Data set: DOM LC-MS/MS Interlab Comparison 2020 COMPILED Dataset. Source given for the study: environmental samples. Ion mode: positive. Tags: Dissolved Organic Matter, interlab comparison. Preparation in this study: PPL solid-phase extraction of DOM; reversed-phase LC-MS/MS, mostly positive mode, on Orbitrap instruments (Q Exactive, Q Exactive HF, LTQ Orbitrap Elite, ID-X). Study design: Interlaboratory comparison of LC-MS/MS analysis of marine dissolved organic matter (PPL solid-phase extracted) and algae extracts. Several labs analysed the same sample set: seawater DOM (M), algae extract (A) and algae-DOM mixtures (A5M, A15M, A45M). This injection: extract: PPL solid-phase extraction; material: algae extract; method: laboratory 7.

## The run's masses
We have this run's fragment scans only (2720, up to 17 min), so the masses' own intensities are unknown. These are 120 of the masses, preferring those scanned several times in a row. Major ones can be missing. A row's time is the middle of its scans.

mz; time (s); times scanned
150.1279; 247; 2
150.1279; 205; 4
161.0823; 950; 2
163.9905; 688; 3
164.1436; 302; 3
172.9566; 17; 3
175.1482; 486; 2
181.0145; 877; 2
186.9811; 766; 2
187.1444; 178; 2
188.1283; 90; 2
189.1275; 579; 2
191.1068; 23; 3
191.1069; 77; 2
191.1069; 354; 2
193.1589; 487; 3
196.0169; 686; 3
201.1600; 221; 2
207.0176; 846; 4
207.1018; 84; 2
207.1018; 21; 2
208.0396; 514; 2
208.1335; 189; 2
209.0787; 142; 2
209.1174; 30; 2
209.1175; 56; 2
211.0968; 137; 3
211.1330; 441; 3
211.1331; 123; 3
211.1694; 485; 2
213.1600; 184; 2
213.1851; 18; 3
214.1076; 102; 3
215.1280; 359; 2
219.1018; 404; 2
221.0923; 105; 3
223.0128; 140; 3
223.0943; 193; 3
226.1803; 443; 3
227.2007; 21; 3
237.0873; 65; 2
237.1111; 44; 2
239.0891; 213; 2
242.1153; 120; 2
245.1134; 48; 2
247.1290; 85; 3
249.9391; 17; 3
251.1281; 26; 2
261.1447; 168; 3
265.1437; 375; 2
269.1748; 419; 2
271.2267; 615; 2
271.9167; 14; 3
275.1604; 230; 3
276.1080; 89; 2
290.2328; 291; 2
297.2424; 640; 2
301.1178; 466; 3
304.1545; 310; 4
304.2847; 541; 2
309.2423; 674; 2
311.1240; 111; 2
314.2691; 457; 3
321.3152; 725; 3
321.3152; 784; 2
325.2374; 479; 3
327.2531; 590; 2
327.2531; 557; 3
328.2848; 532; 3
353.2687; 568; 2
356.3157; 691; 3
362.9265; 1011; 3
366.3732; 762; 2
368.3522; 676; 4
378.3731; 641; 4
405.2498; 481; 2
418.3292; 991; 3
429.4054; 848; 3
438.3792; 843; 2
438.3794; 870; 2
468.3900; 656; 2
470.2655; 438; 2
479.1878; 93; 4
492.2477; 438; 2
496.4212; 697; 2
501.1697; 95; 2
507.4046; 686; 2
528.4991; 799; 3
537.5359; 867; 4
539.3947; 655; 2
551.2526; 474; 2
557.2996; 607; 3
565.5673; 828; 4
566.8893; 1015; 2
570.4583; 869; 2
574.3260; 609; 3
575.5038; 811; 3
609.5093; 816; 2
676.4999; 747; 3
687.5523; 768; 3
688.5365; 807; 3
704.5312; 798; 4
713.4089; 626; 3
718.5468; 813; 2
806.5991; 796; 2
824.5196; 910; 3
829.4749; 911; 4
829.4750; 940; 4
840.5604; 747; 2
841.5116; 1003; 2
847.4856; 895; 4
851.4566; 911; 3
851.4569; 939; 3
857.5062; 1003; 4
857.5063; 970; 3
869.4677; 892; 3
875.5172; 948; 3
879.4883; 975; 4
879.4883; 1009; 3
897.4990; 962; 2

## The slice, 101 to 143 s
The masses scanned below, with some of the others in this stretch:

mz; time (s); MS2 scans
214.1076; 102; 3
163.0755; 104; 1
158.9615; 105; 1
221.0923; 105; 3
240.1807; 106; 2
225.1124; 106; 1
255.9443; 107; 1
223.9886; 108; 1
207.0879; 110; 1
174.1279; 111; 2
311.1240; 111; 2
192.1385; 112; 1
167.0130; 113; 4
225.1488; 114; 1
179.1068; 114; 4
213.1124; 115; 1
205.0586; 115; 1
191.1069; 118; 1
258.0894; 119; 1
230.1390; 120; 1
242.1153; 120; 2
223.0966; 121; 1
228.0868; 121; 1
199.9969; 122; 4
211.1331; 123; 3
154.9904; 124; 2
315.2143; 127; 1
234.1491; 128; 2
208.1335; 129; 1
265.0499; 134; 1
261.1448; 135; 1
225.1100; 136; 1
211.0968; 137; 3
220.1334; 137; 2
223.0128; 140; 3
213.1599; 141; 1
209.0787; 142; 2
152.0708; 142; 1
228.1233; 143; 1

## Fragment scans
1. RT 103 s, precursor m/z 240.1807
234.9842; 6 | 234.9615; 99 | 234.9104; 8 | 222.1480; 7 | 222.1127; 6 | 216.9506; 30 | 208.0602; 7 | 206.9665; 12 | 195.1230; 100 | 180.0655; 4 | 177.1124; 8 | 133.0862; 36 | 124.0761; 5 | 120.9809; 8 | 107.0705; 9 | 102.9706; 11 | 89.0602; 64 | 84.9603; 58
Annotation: Ion C10H26NO5+, likely [M+NH4]+ of C10H22O5; structure open. Some main peaks are unassigned, so the spectrum may be mixed.

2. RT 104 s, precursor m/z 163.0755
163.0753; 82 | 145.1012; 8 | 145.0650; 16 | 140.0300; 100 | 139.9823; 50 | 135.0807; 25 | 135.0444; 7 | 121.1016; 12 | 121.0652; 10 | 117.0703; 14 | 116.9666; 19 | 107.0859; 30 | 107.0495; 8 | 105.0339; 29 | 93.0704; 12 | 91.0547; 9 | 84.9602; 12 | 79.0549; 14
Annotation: Ion C10H11O2+, likely [M+H]+ of C10H10O2; structure open.

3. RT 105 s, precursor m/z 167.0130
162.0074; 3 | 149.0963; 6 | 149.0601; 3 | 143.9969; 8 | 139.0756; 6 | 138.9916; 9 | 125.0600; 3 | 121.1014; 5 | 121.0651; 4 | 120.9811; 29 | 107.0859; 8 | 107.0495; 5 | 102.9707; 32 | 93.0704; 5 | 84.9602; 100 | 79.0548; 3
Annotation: Reads as inorganic or metal-containing ion. Confidence 0.80.

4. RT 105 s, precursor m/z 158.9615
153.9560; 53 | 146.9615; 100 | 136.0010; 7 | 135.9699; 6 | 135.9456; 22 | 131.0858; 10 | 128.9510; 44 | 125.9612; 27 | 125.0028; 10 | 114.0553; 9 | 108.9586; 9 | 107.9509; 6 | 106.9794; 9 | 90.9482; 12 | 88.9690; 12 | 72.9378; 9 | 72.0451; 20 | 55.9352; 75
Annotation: Reads as salt cluster ion. Confidence 0.97.

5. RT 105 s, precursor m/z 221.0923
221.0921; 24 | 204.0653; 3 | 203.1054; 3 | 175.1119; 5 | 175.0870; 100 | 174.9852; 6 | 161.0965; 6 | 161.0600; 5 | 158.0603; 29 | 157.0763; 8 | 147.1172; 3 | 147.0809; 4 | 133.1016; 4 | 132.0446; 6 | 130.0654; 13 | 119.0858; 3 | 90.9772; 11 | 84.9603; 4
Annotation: Ion C11H13N2O3+, likely [M+H]+ of C11H12N2O3; structure open. Confidence 0.91.
Peaks:
221.0921 = precursor
175.0870 = C10H11N2O+ (CH2O2 lost)
161.0600 = C10H9O2+ (CH4N2O lost)
158.0603 = C10H8NO+ (CH5NO2 lost)
157.0763 = C10H9N2+ (CH2O2 + H2O lost)
133.1016 = C10H13+ (CN2O3 lost)
132.0446 = C8H6NO+ (C3H7NO2 lost)
130.0654 = C9H8N+ (C2H5NO3 lost)
Ranked candidates for C11H12N2O3 [M+H]+:
Oxindolylalanine, NC(CC1C(=O)Nc2ccccc21)C(=O)O 0.49
O=C(O)C1CC2c3ccccc3NOC2N1 0.04
2-(3-amino-2-oxo-3,4-dihydro-1H-quinolin-4-yl)acetic acid, NC1C(=O)Nc2ccccc2C1CC(=O)O 0.04
O=C(O)C1CC2(O)c3ccccc3NC2N1 0.03
none of these 0.40

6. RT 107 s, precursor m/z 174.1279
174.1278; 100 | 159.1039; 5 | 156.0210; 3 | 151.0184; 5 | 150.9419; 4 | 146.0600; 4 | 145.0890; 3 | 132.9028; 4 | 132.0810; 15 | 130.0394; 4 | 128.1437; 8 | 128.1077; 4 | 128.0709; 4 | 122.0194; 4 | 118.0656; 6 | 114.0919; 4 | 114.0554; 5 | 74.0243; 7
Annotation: Ion C12H16N+, likely [M+H]+ of C12H15N; structure open.

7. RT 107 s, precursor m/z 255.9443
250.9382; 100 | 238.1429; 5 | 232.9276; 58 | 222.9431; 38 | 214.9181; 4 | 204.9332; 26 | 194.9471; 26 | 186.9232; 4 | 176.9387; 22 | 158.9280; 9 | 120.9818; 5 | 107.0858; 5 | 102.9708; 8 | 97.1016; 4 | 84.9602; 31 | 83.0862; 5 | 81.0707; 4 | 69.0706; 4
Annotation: Reads as inorganic or metal-containing ion. Confidence 0.80.

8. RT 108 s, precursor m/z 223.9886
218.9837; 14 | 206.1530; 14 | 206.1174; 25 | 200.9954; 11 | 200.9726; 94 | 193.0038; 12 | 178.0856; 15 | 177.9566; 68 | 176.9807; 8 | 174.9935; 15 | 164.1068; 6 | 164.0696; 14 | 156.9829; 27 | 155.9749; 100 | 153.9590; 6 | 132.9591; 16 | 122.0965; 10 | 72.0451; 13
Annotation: Reads as inorganic or metal-containing ion. Confidence 0.80.

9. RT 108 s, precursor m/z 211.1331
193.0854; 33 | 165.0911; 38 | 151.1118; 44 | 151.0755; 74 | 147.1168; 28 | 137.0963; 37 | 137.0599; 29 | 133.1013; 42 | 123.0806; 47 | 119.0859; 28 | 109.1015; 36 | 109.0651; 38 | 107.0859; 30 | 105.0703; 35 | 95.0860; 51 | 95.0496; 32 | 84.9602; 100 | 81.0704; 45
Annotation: Ion C12H19O3+, likely [M+H]+ of C12H18O3; structure open. Confidence 0.75.
Peaks:
165.0911 = C10H13O2+ (C2H6O lost)
151.1118 = C10H15O+ (C2H4O2 lost)
151.0755 = C9H11O2+ (C3H8O lost)
147.1168 = C11H15+ (CH2O2 + H2O lost)
137.0963 = C9H13O+ (C3H6O2 lost)
137.0599 = C8H9O2+ (C4H10O lost)
133.1013 = C10H13+ (C2H6O3 lost)
123.0806 = C8H11O+ (C4H8O2 lost)
119.0859 = C9H11+ (C3H8O3 lost)
109.1015 = C8H13+
109.0651 = C7H9O+
107.0859 = C8H11+
105.0703 = C8H9+
95.0860 = C7H11+
95.0496 = C6H7O+
81.0704 = C6H9+

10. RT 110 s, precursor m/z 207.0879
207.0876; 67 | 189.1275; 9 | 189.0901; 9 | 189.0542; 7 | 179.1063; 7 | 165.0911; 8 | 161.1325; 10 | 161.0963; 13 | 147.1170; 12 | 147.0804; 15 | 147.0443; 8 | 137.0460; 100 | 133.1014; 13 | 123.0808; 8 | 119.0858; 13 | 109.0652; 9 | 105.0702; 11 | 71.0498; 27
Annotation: Ion C9H11N4O2+, likely [M+H]+ of C9H10N4O2; structure open. A better scan would help confirm this. Confidence 0.89.
Peaks:
207.0876 = precursor
147.0804 = C8H9N3+•
137.0460 = C5H5N4O+ (C4H6O lost)
109.0652 = C7H9O+ (C2H2N4O lost)
71.0498 = C4H7O+
Ranked candidates for C9H10N4O2 [M+H]+:
CC(=O)CCn1cnc2c(=O)[nH]cnc21 (in silico) 0.12
CC(=O)CCn1cnc2nc[nH]c(=O)c21 (in silico) 0.07
9-(oxolan-2-yl)-1H-purin-6-one, O=c1[nH]cnc2c1ncn2C1CCCO1 0.04
none of these 0.77

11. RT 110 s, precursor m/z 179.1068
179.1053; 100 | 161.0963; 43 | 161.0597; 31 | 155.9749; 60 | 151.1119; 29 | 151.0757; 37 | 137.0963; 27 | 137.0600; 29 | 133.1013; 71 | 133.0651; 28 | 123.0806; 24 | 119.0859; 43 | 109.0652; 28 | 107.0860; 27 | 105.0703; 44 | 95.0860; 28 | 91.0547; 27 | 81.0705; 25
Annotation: Losses from the precursor: H2O to 161.0963, C2H4 to 151.0757, CH2O2 to 133.1013, C2H4O2 to 119.0859. Low-mass fragments fit 161.0963 C11H13O+, 151.1119 C10H15O+, 137.0963 C9H13O+, 133.1013 C10H13+, 123.0806 C8H11O+, 119.0859 C9H11+, 109.0652 C7H9O+, 107.0860 C8H11+, 105.0703 C8H9+, 95.0860 C7H11+, 91.0547 C7H7+, 81.0705 C6H9+. Commonly read as 91.0547 (benzyl or tropylium), though other structures fit. Formula: undetermined. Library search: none.

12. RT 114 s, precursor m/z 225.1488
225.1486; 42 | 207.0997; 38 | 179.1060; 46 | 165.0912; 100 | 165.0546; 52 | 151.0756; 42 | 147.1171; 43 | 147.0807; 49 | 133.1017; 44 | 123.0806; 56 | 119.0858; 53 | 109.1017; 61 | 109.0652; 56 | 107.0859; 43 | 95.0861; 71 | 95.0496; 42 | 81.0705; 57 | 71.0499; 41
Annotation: Composition C13H21O3+; not identified further. Confidence 1.00.
Peaks:
225.1486 = precursor
165.0912 = C10H13O2+ (C3H8O lost)
151.0756 = C9H11O2+ (C4H10O lost)
147.1171 = C11H15+ (C2H6O3 lost)
147.0807 = C10H11O+
133.1017 = C10H13+ (C3H8O3 lost)
123.0806 = C8H11O+
119.0858 = C9H11+
109.1017 = C8H13+
109.0652 = C7H9O+
107.0859 = C8H11+
95.0861 = C7H11+
95.0496 = C6H7O+
81.0705 = C6H9+
71.0499 = C4H7O+

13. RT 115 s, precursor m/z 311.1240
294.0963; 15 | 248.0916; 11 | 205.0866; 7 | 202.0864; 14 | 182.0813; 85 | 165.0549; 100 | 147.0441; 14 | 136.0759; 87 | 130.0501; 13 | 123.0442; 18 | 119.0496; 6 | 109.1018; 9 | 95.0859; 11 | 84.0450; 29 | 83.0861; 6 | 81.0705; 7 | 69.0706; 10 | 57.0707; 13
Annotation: C14H18N2O6, [M+H]+: Glutamyltyrosine or an isomer (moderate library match). NC(CCC(O)=NC(Cc1ccc(O)cc1)C(=O)O)C(=O)O.
Peaks:
248.0916 = C13H14NO4+ (CH5NO2 lost)
202.0864 = C12H12NO2+
182.0813 = C9H12NO3+
165.0549 = C9H9O3+
147.0441 = C9H7O2+
136.0759 = C8H10NO+
130.0501 = C5H8NO3+
123.0442 = C7H7O2+
119.0496 = C8H7O+
84.0450 = C4H6NO+

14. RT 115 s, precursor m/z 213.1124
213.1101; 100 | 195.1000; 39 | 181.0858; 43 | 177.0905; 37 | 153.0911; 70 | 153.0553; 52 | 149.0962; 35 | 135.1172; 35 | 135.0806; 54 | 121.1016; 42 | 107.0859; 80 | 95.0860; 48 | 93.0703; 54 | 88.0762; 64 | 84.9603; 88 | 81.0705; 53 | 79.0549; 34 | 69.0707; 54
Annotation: Losses from the precursor: CH4O to 181.0858, 2 H2O to 177.0905, C2H4O2 to 153.0911, C5H8O4 to 81.0705. Low-mass fragments fit 153.0553 C8H9O3+, 149.0962 C10H13O+, 135.1172 C10H15+, 135.0806 C9H11O+, 121.1016 C9H13+, 107.0859 C8H11+, 95.0860 C7H11+, 93.0703 C7H9+, 88.0762 C4H10NO+, 81.0705 C6H9+, 79.0549 C6H7+. Formula: undetermined. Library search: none.

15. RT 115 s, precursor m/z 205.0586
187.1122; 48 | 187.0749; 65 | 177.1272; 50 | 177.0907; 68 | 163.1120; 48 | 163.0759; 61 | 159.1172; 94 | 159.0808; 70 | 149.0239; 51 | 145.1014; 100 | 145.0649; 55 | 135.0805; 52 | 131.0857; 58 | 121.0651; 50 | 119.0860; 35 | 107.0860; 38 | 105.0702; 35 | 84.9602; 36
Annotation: Formula: undetermined. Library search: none.

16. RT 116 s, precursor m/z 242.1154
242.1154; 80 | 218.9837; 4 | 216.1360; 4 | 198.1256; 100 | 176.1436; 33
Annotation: Ion formula probably C13H17NNaO2+. Confidence 0.68.
Peaks:
242.1154 = precursor
198.1256 = C12H17NNa+ (CO2 lost)

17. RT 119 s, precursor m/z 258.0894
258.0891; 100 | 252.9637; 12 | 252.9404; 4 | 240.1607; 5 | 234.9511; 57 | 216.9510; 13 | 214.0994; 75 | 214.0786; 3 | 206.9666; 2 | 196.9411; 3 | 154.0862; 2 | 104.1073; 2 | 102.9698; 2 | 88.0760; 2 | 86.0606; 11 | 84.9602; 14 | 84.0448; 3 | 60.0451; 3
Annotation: Losses from the precursor: CO2 to 214.0994. Low-mass fragments fit 86.0606 C4H8NO+. Formula: undetermined. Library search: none.

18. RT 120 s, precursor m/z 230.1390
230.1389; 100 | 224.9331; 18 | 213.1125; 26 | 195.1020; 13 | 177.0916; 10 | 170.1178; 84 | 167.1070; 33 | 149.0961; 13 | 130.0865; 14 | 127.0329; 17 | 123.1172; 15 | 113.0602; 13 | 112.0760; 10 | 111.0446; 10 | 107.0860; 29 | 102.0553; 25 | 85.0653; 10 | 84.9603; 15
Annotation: Composition C11H20NO4+; not identified further. Confidence 0.95.
Peaks:
230.1389 = precursor
213.1125 = C11H17O4+ (NH3 lost)
195.1020 = C11H15O3+ (H2O + NH3 lost)
177.0916 = C11H13O2+ (2 H2O + NH3 lost)
170.1178 = C9H16NO2+ (C2H4O2 lost)
167.1070 = C10H15O2+ (CH5NO2 lost)
149.0961 = C10H13O+
130.0865 = C6H12NO2+
123.1172 = C9H15+
113.0602 = C6H9O2+
112.0760 = C6H10NO+
111.0446 = C6H7O2+
107.0860 = C8H11+
102.0553 = C4H8NO2+
85.0653 = C5H9O+

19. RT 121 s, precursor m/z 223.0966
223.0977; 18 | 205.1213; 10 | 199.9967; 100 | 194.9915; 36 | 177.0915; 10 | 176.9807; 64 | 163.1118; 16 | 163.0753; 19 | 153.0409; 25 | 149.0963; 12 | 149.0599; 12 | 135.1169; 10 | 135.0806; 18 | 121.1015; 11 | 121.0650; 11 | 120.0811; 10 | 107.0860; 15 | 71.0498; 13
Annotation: Losses from the precursor: CH2O2 to 177.0915, C2H4O2 to 163.0753, C2H2O3 to 149.0963. Low-mass fragments fit 163.1118 C11H15O+, 149.0963 C10H13O+, 135.1169 C10H15+, 135.0806 C9H11O+, 121.1015 C9H13+, 121.0650 C8H9O+, 120.0811 C8H10N+, 107.0860 C8H11+, 71.0498 C4H7O+. Formula: undetermined. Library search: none.

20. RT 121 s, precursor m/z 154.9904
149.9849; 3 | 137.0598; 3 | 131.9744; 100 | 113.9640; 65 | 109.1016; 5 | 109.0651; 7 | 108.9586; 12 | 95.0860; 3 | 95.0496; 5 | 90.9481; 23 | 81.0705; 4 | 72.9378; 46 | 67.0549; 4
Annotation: Reads as inorganic or metal-containing ion. Confidence 0.80.

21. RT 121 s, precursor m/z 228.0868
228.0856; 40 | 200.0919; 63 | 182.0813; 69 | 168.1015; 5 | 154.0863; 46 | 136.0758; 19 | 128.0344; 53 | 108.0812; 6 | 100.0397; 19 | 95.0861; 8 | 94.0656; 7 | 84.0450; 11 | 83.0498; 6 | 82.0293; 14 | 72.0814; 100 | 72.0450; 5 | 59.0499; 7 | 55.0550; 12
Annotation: Composition C10H14NO5+; not identified further. Confidence 1.00. Class: Carboxylic acids and derivatives.
Peaks:
228.0856 = precursor
200.0919 = C9H14NO4+ (CO lost)
182.0813 = C9H12NO3+ (CH2O2 lost)
154.0863 = C8H12NO2+ (C2H2O3 lost)
136.0758 = C8H10NO+ (C2H4O4 lost)
128.0344 = C5H6NO3+
108.0812 = C7H10N+
100.0397 = C4H6NO2+
95.0861 = C7H11+
94.0656 = C6H8N+
84.0450 = C4H6NO+
83.0498 = C5H7O+
82.0293 = C4H4NO+
72.0814 = C4H10N+
72.0450 = C3H6NO+
59.0499 = C3H7O+
55.0550 = C4H7+

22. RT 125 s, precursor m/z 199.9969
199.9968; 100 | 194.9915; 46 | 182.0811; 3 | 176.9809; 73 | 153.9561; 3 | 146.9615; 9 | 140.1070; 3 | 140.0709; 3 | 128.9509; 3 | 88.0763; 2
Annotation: Reads as inorganic or metal-containing ion. Confidence 0.80.

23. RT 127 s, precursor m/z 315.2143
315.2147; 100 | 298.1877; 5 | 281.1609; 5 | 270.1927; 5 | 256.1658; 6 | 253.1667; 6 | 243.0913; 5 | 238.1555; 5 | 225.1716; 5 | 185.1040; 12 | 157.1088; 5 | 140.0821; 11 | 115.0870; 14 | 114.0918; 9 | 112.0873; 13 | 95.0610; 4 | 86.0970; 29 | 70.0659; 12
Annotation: Ion C13H27N6O3+, likely [M+H]+ of C13H26N6O3; structure open. Confidence 0.87.
Peaks:
315.2147 = precursor
298.1877 = C13H24N5O3+ (NH3 lost)
270.1927 = C12H24N5O2+ (CH3NO lost)
256.1658 = C12H22N3O3+ (CH5N3 lost)
253.1667 = C12H21N4O2+ (CH6N2O lost)
238.1555 = C12H20N3O2+ (CH7N3O lost)
225.1716 = C11H21N4O+ (C2H6N2O2 lost)
185.1040 = C7H13N4O2+
157.1088 = C6H13N4O+
140.0821 = C6H10N3O+
115.0870 = C5H11N2O+
114.0918 = C6H12NO+
112.0873 = C5H10N3+
95.0610 = C5H7N2+
86.0970 = C5H12N+
70.0659 = C4H8N+

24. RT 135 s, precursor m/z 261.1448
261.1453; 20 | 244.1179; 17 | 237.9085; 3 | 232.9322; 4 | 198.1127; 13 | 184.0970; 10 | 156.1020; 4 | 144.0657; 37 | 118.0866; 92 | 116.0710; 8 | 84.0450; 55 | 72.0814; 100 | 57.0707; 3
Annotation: Ion C11H21N2O5+, likely [M+H]+ of C11H20N2O5; structure open. Confidence 0.98.
Peaks:
261.1453 = precursor
244.1179 = C11H18NO5+ (NH3 lost)
198.1127 = C10H16NO3+ (CH5NO2 lost)
184.0970 = C9H14NO3+ (C2H7NO2 lost)
144.0657 = C6H10NO3+
118.0866 = C5H12NO2+
116.0710 = C5H10NO2+
84.0450 = C4H6NO+
72.0814 = C4H10N+
Ranked candidates for C11H20N2O5 [M+H]+:
COC(=O)C(N)CCC(=O)NC(C(=O)O)C(C)C (in silico) 0.12
none of these 0.88

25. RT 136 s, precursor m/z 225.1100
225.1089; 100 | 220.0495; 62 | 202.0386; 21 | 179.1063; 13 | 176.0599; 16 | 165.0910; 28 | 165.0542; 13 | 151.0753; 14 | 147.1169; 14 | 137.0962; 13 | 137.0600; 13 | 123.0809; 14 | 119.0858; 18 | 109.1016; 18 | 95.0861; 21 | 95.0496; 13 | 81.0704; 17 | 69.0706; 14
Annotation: Low-mass fragments fit 109.1016 C8H13+, 95.0861 C7H11+, 81.0704 C6H9+, 69.0706 C5H9+. Formula: undetermined. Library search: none.

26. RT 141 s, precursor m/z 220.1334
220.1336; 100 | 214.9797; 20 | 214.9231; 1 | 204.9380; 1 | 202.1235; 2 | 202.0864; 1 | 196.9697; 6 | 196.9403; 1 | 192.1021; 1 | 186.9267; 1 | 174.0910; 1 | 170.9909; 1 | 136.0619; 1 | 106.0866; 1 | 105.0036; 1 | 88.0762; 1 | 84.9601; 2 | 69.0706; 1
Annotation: Composition C13H18NO2+; not identified further. A better scan would help confirm this.

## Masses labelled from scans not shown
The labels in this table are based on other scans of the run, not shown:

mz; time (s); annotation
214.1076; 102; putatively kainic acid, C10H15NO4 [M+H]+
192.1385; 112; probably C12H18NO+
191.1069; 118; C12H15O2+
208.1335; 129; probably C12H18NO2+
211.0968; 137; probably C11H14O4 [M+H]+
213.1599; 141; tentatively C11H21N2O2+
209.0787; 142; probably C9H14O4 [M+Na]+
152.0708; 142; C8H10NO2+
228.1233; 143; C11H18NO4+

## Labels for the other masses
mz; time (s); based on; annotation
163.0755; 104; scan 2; probably C10H10O2 [M+H]+
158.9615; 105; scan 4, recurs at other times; probably a salt cluster ion (perhaps background, or a peak's tail)
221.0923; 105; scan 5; probably C11H12N2O3 [M+H]+
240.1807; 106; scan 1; probably C10H22O5 [M+NH4]+ (the spectrum may be mixed)
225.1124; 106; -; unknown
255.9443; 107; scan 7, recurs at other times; probably an inorganic or metal-containing ion (perhaps background, or a peak's tail)
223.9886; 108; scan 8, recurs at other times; probably an inorganic or metal-containing ion (perhaps background, or a peak's tail)
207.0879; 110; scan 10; probably C9H10N4O2 [M+H]+
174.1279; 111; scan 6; probably C12H15N [M+H]+
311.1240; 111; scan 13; tentatively Glutamyltyrosine or an isomer, C14H18N2O6 [M+H]+
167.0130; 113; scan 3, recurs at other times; probably an inorganic or metal-containing ion (perhaps background, or a peak's tail)
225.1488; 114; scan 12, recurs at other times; C13H21O3+ (perhaps background, or a peak's tail)
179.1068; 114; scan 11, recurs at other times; unknown (perhaps background, or a peak's tail)
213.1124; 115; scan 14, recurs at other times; unknown (perhaps background, or a peak's tail)
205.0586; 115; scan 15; unknown
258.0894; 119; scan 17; unknown
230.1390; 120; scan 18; C11H20NO4+
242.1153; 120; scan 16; tentatively C13H17NNaO2+
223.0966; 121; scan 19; unknown
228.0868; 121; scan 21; C10H14NO5+
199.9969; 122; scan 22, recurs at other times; probably an inorganic or metal-containing ion (perhaps background, or a peak's tail)
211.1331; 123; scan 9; probably C12H18O3 [M+H]+
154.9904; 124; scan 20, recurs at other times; probably an inorganic or metal-containing ion (perhaps background, or a peak's tail)
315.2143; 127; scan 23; probably C13H26N6O3 [M+H]+
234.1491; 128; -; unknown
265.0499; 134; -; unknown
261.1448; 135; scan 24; probably C11H20N2O5 [M+H]+
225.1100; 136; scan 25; unknown
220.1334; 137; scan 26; probably C13H18NO2+
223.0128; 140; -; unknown